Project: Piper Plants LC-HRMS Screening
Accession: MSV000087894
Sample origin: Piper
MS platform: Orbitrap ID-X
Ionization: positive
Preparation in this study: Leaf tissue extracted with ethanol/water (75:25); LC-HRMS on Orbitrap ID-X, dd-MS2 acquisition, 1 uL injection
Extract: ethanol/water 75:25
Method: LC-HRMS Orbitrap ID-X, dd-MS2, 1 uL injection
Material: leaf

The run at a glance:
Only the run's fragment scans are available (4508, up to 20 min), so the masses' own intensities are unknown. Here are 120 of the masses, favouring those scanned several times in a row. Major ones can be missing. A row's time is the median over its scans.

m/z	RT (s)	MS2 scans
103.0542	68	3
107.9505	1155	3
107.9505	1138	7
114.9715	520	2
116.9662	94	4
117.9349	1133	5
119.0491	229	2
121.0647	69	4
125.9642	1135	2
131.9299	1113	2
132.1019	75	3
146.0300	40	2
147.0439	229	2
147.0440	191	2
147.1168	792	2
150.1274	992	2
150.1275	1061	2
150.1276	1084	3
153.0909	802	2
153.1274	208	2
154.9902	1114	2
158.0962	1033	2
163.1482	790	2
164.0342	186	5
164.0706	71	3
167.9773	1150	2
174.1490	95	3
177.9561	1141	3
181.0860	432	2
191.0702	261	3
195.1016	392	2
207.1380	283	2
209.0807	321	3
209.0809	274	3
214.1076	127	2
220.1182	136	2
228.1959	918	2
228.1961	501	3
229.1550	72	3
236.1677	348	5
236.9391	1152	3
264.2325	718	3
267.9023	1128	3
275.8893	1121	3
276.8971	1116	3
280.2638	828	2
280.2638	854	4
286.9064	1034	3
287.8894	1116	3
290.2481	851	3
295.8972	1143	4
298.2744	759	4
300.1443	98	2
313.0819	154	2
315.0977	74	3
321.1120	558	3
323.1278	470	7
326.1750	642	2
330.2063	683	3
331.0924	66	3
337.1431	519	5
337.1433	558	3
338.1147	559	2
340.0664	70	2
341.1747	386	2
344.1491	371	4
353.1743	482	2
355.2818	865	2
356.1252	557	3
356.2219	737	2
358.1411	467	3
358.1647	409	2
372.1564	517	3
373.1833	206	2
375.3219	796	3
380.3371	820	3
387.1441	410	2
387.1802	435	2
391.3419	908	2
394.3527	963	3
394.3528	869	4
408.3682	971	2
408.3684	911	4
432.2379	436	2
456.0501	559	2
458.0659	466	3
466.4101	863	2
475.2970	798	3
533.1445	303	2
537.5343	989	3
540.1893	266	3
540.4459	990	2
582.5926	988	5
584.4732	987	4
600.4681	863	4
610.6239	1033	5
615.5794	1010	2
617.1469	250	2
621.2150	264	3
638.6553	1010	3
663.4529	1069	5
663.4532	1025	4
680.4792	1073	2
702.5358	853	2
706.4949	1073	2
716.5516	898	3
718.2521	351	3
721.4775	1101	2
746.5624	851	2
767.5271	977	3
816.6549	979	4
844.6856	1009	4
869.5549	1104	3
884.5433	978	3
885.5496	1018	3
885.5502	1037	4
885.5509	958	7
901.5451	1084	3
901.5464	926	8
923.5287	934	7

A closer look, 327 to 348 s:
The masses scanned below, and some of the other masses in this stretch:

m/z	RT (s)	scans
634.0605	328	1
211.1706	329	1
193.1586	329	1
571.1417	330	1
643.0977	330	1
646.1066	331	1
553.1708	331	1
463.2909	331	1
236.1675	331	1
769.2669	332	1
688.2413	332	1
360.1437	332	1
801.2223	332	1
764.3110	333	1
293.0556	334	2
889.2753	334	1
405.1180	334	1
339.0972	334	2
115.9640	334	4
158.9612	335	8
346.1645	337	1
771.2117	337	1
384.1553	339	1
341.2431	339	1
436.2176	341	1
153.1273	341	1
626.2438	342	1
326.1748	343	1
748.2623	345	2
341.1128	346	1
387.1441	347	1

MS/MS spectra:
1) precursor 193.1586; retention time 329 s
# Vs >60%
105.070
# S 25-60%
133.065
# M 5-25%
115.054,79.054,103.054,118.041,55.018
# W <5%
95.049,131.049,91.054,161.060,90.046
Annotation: Ion C13H21O+, likely [M+H]+ of C13H20O; structure open.
Chance of each structure for C13H20O [M+H]+: CC(C)CCOCCc1ccccc1: 17%; other: 83%
Annotated peaks: m/z 55.018 C3H3O+; m/z 79.054 C6H7+; m/z 95.049 C6H7O+ (C7H14 lost); m/z 103.054 C8H7+; m/z 105.070 C8H9+ (C5H12O lost)

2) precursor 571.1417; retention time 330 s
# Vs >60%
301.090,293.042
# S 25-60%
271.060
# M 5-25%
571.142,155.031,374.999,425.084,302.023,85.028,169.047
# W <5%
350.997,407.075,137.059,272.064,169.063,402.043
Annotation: Ion C26H28NaO13+, likely [M+Na]+ of C26H28O13; structure open. Class: Flavonoids.
Annotated peaks: m/z 85.028 C4H5O2+; m/z 155.031 C5H8NaO4+; m/z 169.047 C6H10NaO4+; m/z 271.060 C15H11O5+; m/z 293.042 C15H10NaO5+; m/z 301.090 C11H18NaO8+; m/z 425.084 C20H18NaO9+; m/z 571.142 C26H28NaO13+ (precursor)

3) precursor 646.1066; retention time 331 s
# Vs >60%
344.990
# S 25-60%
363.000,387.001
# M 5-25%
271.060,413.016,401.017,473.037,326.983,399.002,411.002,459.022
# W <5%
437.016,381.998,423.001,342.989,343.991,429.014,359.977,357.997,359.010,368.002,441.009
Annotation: Tentative formulas, best first: C25H28NO17S+ 0.08. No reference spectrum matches.

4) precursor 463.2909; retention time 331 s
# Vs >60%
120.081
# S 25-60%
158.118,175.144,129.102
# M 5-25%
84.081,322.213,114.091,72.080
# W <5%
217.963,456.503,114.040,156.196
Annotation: By mass alone: 158.118 C8H16NO2+, 129.102 C6H13N2O+, 120.081 C8H10N+, 114.091 C6H12NO+, 84.081 C5H10N+, 72.080 C4H10N+. Tentative formulas, best first: C24H39N4O5+ 0.20. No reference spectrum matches.

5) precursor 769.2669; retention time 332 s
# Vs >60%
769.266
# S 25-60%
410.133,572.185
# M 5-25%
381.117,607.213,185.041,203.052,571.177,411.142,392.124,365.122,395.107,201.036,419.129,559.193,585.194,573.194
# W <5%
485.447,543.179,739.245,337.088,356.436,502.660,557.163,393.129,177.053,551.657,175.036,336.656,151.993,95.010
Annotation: Ion C37H46NaO16+, likely [M+Na]+ of C37H46O16; structure open. This ion alone may not settle the call.
Annotated peaks: m/z 95.010 C3H4NaO2+; m/z 175.036 C8H8NaO3+; m/z 177.053 C8H10NaO3+; m/z 185.041 C6H10NaO5+; m/z 201.036 C6H10NaO6+; m/z 203.052 C6H12NaO6+; m/z 337.088 C14H18NaO8+; m/z 365.122 C18H21O8+; m/z 381.117 C18H21O9+; m/z 395.107 C29H15O2+; m/z 410.133 C21H23NaO7+•; m/z 419.129 C19H24NaO9+; m/z 559.193 C30H32NaO9+; m/z 571.177 C27H32NaO12+; m/z 607.213 C31H36NaO11+; m/z 769.266 C37H46NaO16+ (precursor)

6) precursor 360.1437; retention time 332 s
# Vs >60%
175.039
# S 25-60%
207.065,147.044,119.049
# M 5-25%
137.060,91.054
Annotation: Composition C19H22NO6+; not identified further. Class: Cinnamic acids and derivatives.
Annotated peaks: m/z 91.054 C7H7+; m/z 119.049 C8H7O+; m/z 137.060 C8H9O2+; m/z 147.044 C9H7O2+; m/z 175.039 C10H7O3+; m/z 207.065 C11H11O4+

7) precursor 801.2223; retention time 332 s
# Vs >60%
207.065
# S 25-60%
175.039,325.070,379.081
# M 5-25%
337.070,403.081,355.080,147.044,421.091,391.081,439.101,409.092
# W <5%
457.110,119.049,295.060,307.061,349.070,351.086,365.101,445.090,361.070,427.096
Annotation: Tentatively COc1cc(C=CC(=O)OC2C(c3c(O)c(C4OC(CO)C(O)C(O)C4O)c4oc(-c5ccc(O)cc5)cc(=O)c4c3O)OC(CO)C(O)C2O)cc(OC)c1O or a related isomer (C38H40O19, [M+H]+). Class: Flavonoids.
Annotated peaks: m/z 119.049 C8H7O+; m/z 147.044 C9H7O2+; m/z 175.039 C10H7O3+; m/z 207.065 C11H11O4+; m/z 295.060 C17H11O5+; m/z 325.070 C18H13O6+; m/z 337.070 C19H13O6+; m/z 355.080 C19H15O7+; m/z 379.081 C21H15O7+; m/z 391.081 C22H15O7+; m/z 403.081 C23H15O7+; m/z 409.092 C22H17O8+; m/z 421.091 C23H17O8+; m/z 439.101 C23H19O9+

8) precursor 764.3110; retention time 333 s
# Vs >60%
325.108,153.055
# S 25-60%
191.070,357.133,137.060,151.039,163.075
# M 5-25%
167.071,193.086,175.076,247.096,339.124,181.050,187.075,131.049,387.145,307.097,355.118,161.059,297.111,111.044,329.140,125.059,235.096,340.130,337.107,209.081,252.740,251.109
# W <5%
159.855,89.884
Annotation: Elutes with scan 5, and the two masses fit one molecule, C37H46O16, as [M+Na]+ there and [M+NH4]+ here. That would make the ion C37H50NO16+.
Annotated peaks: m/z 111.044 C6H7O2+; m/z 125.059 C7H9O2+; m/z 131.049 C9H7O+; m/z 137.060 C8H9O2+; m/z 151.039 C8H7O3+; m/z 153.055 C8H9O3+; m/z 161.059 C10H9O2+; m/z 163.075 C10H11O2+; m/z 167.071 C9H11O3+; m/z 175.076 C11H11O2+; m/z 181.050 C9H9O4+; m/z 187.075 C12H11O2+; m/z 191.070 C11H11O3+; m/z 193.086 C11H13O3+; m/z 209.081 C11H13O4+; m/z 235.096 C13H15O4+; m/z 247.096 C14H15O4+; m/z 297.111 C18H17O4+; m/z 307.097 C19H15O4+; m/z 325.108 C19H17O5+; m/z 337.107 C20H17O5+; m/z 339.124 C23H17NO2+•; m/z 355.118 C20H19O6+; m/z 357.133 C20H21O6+; m/z 387.145 C21H23O7+

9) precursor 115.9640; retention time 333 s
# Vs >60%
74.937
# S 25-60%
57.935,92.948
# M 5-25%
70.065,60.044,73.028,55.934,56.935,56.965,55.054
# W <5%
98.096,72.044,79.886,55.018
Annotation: Probably not a sample metabolite as such: nickel adduct ion, NiC2H4NO+.

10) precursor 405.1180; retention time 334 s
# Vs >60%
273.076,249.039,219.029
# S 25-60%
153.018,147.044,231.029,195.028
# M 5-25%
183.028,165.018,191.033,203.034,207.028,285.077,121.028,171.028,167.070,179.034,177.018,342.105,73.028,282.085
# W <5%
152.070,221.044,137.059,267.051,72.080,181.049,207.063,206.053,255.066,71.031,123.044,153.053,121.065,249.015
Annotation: Ion C20H21O9+, likely [M+H]+ of C20H20O9; structure open. Class: Flavonoids.
Annotated peaks: m/z 73.028 C3H5O2+; m/z 121.028 C7H5O2+; m/z 147.044 C9H7O2+; m/z 153.018 C7H5O4+; m/z 165.018 C8H5O4+; m/z 167.070 C9H11O3+; m/z 171.028 C7H7O5+; m/z 177.018 C9H5O4+; m/z 179.034 C9H7O4+; m/z 183.028 C8H7O5+; m/z 191.033 C10H7O4+; m/z 195.028 C9H7O5+; m/z 203.034 C11H7O4+; m/z 207.028 C10H7O5+; m/z 219.029 C11H7O5+; m/z 221.044 C11H9O5+; m/z 231.029 C12H7O5+; m/z 249.039 C12H9O6+; m/z 273.076 C15H13O5+

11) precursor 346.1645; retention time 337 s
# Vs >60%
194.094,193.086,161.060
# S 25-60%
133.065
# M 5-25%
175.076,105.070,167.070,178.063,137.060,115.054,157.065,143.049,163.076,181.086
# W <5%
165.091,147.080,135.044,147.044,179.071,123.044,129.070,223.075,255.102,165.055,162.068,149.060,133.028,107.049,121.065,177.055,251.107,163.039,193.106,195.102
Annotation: Composition C19H24NO5+; not identified further.
Annotated peaks: m/z 105.070 C8H9+; m/z 115.054 C9H7+; m/z 133.065 C9H9O+; m/z 135.044 C8H7O2+; m/z 137.060 C8H9O2+; m/z 143.049 C10H7O+; m/z 147.044 C9H7O2+; m/z 147.080 C10H11O+; m/z 157.065 C11H9O+; m/z 161.060 C10H9O2+; m/z 163.076 C10H11O2+; m/z 165.091 C10H13O2+; m/z 167.070 C9H11O3+; m/z 175.076 C11H11O2+; m/z 178.063 C10H10O3+•; m/z 179.071 C10H11O3+; m/z 181.086 C10H13O3+; m/z 193.086 C11H13O3+; m/z 194.094 C11H14O3+•

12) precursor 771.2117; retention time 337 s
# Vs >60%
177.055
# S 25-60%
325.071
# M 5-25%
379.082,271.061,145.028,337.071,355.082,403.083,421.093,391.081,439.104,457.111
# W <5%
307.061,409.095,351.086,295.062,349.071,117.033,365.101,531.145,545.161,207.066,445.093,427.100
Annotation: Composition C37H39O18+; not identified further.
Annotated peaks: m/z 145.028 C9H5O2+; m/z 177.055 C10H9O3+; m/z 271.061 C15H11O5+; m/z 307.061 C18H11O5+; m/z 325.071 C18H13O6+; m/z 337.071 C19H13O6+; m/z 355.082 C19H15O7+; m/z 391.081 C22H15O7+; m/z 457.111 C23H21O10+

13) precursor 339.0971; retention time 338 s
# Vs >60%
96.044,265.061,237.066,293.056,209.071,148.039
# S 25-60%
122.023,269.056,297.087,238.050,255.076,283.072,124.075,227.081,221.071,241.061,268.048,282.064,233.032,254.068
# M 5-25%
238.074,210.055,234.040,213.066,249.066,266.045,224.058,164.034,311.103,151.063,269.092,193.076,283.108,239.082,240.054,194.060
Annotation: Ion C18H15N2O5+, likely [M+H]+ of C18H14N2O5; structure open.
Annotated peaks: m/z 96.044 C5H6NO+; m/z 122.023 C6H4NO2+; m/z 148.039 C8H6NO2+; m/z 151.063 C8H9NO2+•; m/z 164.034 C8H6NO3+; m/z 193.076 C13H9N2+; m/z 194.060 C13H8NO+; m/z 209.071 C13H9N2O+; m/z 210.055 C13H8NO2+; m/z 213.066 C12H9N2O2+; m/z 221.071 C14H9N2O+; m/z 224.058 C13H8N2O2+•; m/z 227.081 C13H11N2O2+; m/z 233.032 C11H7NO5+•; m/z 234.040 C11H8NO5+; m/z 237.066 C14H9N2O2+; m/z 238.050 C14H8NO3+; m/z 238.074 C14H10N2O2+•; m/z 239.082 C14H11N2O2+; m/z 241.061 C13H9N2O3+ (C5H6O2 lost); m/z 249.066 C15H9N2O2+ (C3H6O3 lost); m/z 254.068 C14H10N2O3+•; m/z 255.076 C14H11N2O3+ (C4H4O2 lost); m/z 265.061 C15H9N2O3+ (C3H6O2 lost); m/z 266.045 C15H8NO4+ (C3H7NO lost); m/z 268.048 C14H8N2O4+•; m/z 269.056 C14H9N2O4+ (C4H6O lost); m/z 269.092 C15H13N2O3+ (C3H2O2 lost); m/z 282.064 C15H10N2O4+•; m/z 283.072 C15H11N2O4+ (C3H4O lost); m/z 283.108 C16H15N2O3+ (C2O2 lost); m/z 293.056 C16H9N2O4+ (C2H6O lost); m/z 297.087 C16H13N2O4+ (C2H2O lost); m/z 311.103 C17H15N2O4+ (CO lost)

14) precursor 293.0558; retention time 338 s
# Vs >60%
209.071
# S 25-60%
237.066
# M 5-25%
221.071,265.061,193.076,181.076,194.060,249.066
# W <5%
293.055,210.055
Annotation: Ion C16H9N2O4+, likely [M+H]+ of C16H8N2O4; structure open.
Chance of each structure for C16H8N2O4 [M+H]+: 6-(2,3-dioxo-1H-indol-6-yl)-1H-indole-2,3-dione, O=C1Nc2cc(-c3ccc4c(c3)NC(=O)C4=O)ccc2C1=O: 5%; 2-(5,6-dioxo-1H-indol-2-yl)-1H-indole-5,6-dione, O=C1C=c2cc(-c3cc4c([nH]3)=CC(=O)C(=O)C=4)[nH]c2=CC1=O: 4%; 5-(2,3-dioxo-1H-indol-5-yl)-1H-indole-2,3-dione, O=C1Nc2ccc(-c3ccc4c(c3)C(=O)C(=O)N4)cc2C1=O: 4%; other: 87%
Annotated peaks: m/z 193.076 C13H9N2+ (C3O4 lost); m/z 194.060 C13H8NO+ (C3HNO3 lost); m/z 209.071 C13H9N2O+ (C3O3 lost); m/z 221.071 C14H9N2O+ (C2O3 lost); m/z 237.066 C14H9N2O2+ (C2O2 lost); m/z 249.066 C15H9N2O2+ (CO2 lost); m/z 265.061 C15H9N2O3+ (CO lost); m/z 293.055 C16H9N2O4+ (precursor)

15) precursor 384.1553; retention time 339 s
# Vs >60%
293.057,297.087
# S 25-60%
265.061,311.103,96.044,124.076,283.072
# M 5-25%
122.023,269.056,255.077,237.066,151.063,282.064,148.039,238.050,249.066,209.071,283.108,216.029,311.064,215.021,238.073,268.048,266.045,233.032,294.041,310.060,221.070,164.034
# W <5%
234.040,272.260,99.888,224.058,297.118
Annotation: Tentative composition C20H22N3O5+.
Annotated peaks: m/z 96.044 C5H6NO+; m/z 122.023 C6H4NO2+; m/z 124.076 C7H10NO+; m/z 148.039 C8H6NO2+; m/z 151.063 C8H9NO2+•; m/z 164.034 C8H6NO3+; m/z 209.071 C13H9N2O+; m/z 216.029 C11H6NO4+; m/z 221.070 C14H9N2O+; m/z 234.040 C11H8NO5+; m/z 237.066 C14H9N2O2+; m/z 238.050 C14H8NO3+; m/z 249.066 C15H9N2O2+; m/z 255.077 C14H11N2O3+; m/z 265.061 C15H9N2O3+; m/z 266.045 C15H8NO4+; m/z 269.056 C14H9N2O4+; m/z 283.108 C16H15N2O3+; m/z 297.087 C16H13N2O4+ (C4H9NO lost)

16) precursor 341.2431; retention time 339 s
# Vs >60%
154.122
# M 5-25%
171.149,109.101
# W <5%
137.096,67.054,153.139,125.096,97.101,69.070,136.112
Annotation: Ion C18H33N2O4+, likely [M+H]+ of C18H32N2O4; structure open.
Annotated peaks: m/z 109.101 C8H13+; m/z 137.096 C9H13O+; m/z 154.122 C9H16NO+; m/z 171.149 C9H19N2O+

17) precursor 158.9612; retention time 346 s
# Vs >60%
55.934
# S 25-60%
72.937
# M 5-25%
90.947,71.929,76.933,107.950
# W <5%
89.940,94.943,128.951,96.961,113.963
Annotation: Reads as inorganic or metal-containing ion.

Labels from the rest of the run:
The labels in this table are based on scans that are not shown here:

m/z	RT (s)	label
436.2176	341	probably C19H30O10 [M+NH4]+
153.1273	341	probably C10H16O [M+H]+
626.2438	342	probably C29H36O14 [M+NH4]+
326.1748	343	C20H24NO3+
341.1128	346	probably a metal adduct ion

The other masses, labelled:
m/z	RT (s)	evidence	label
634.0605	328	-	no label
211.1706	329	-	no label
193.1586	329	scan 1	probably C13H20O [M+H]+
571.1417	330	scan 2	probably C26H28O13 [M+Na]+
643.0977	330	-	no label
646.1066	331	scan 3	no label
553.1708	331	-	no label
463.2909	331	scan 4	no label
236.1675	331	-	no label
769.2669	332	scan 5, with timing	probably [M+Na]+ of the molecule that gives 764.3110 (C37H46O16)
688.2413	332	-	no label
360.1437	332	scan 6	C19H22NO6+
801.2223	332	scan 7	tentatively COc1cc(C=CC(=O)OC2C(c3c(O)c(C4OC(CO)C(O)C(O)C4O)c4oc(-c5ccc(O)cc5)cc(=O)c4c3O)OC(CO)C(O)C2O)cc(OC)c1O or an isomer, C38H40O19 [M+H]+
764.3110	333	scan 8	probably C37H46O16 [M+NH4]+
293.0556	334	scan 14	probably C16H8N2O4 [M+H]+
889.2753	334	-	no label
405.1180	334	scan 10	probably C20H20O9 [M+H]+
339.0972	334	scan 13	probably C18H14N2O5 [M+H]+
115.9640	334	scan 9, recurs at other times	probably a nickel adduct ion (perhaps background, or a peak's tail)
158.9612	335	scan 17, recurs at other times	probably an inorganic or metal-containing ion (perhaps background, or a peak's tail)
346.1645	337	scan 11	C19H24NO5+
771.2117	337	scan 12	C37H39O18+
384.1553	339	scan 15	tentatively C20H22N3O5+
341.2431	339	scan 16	probably C18H32N2O4 [M+H]+
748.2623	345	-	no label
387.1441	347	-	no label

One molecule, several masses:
- At 333 s, 2 masses probably come from one molecule, C37H46O16: 764.3110 [M+NH4]+ and 769.2669 [M+Na]+.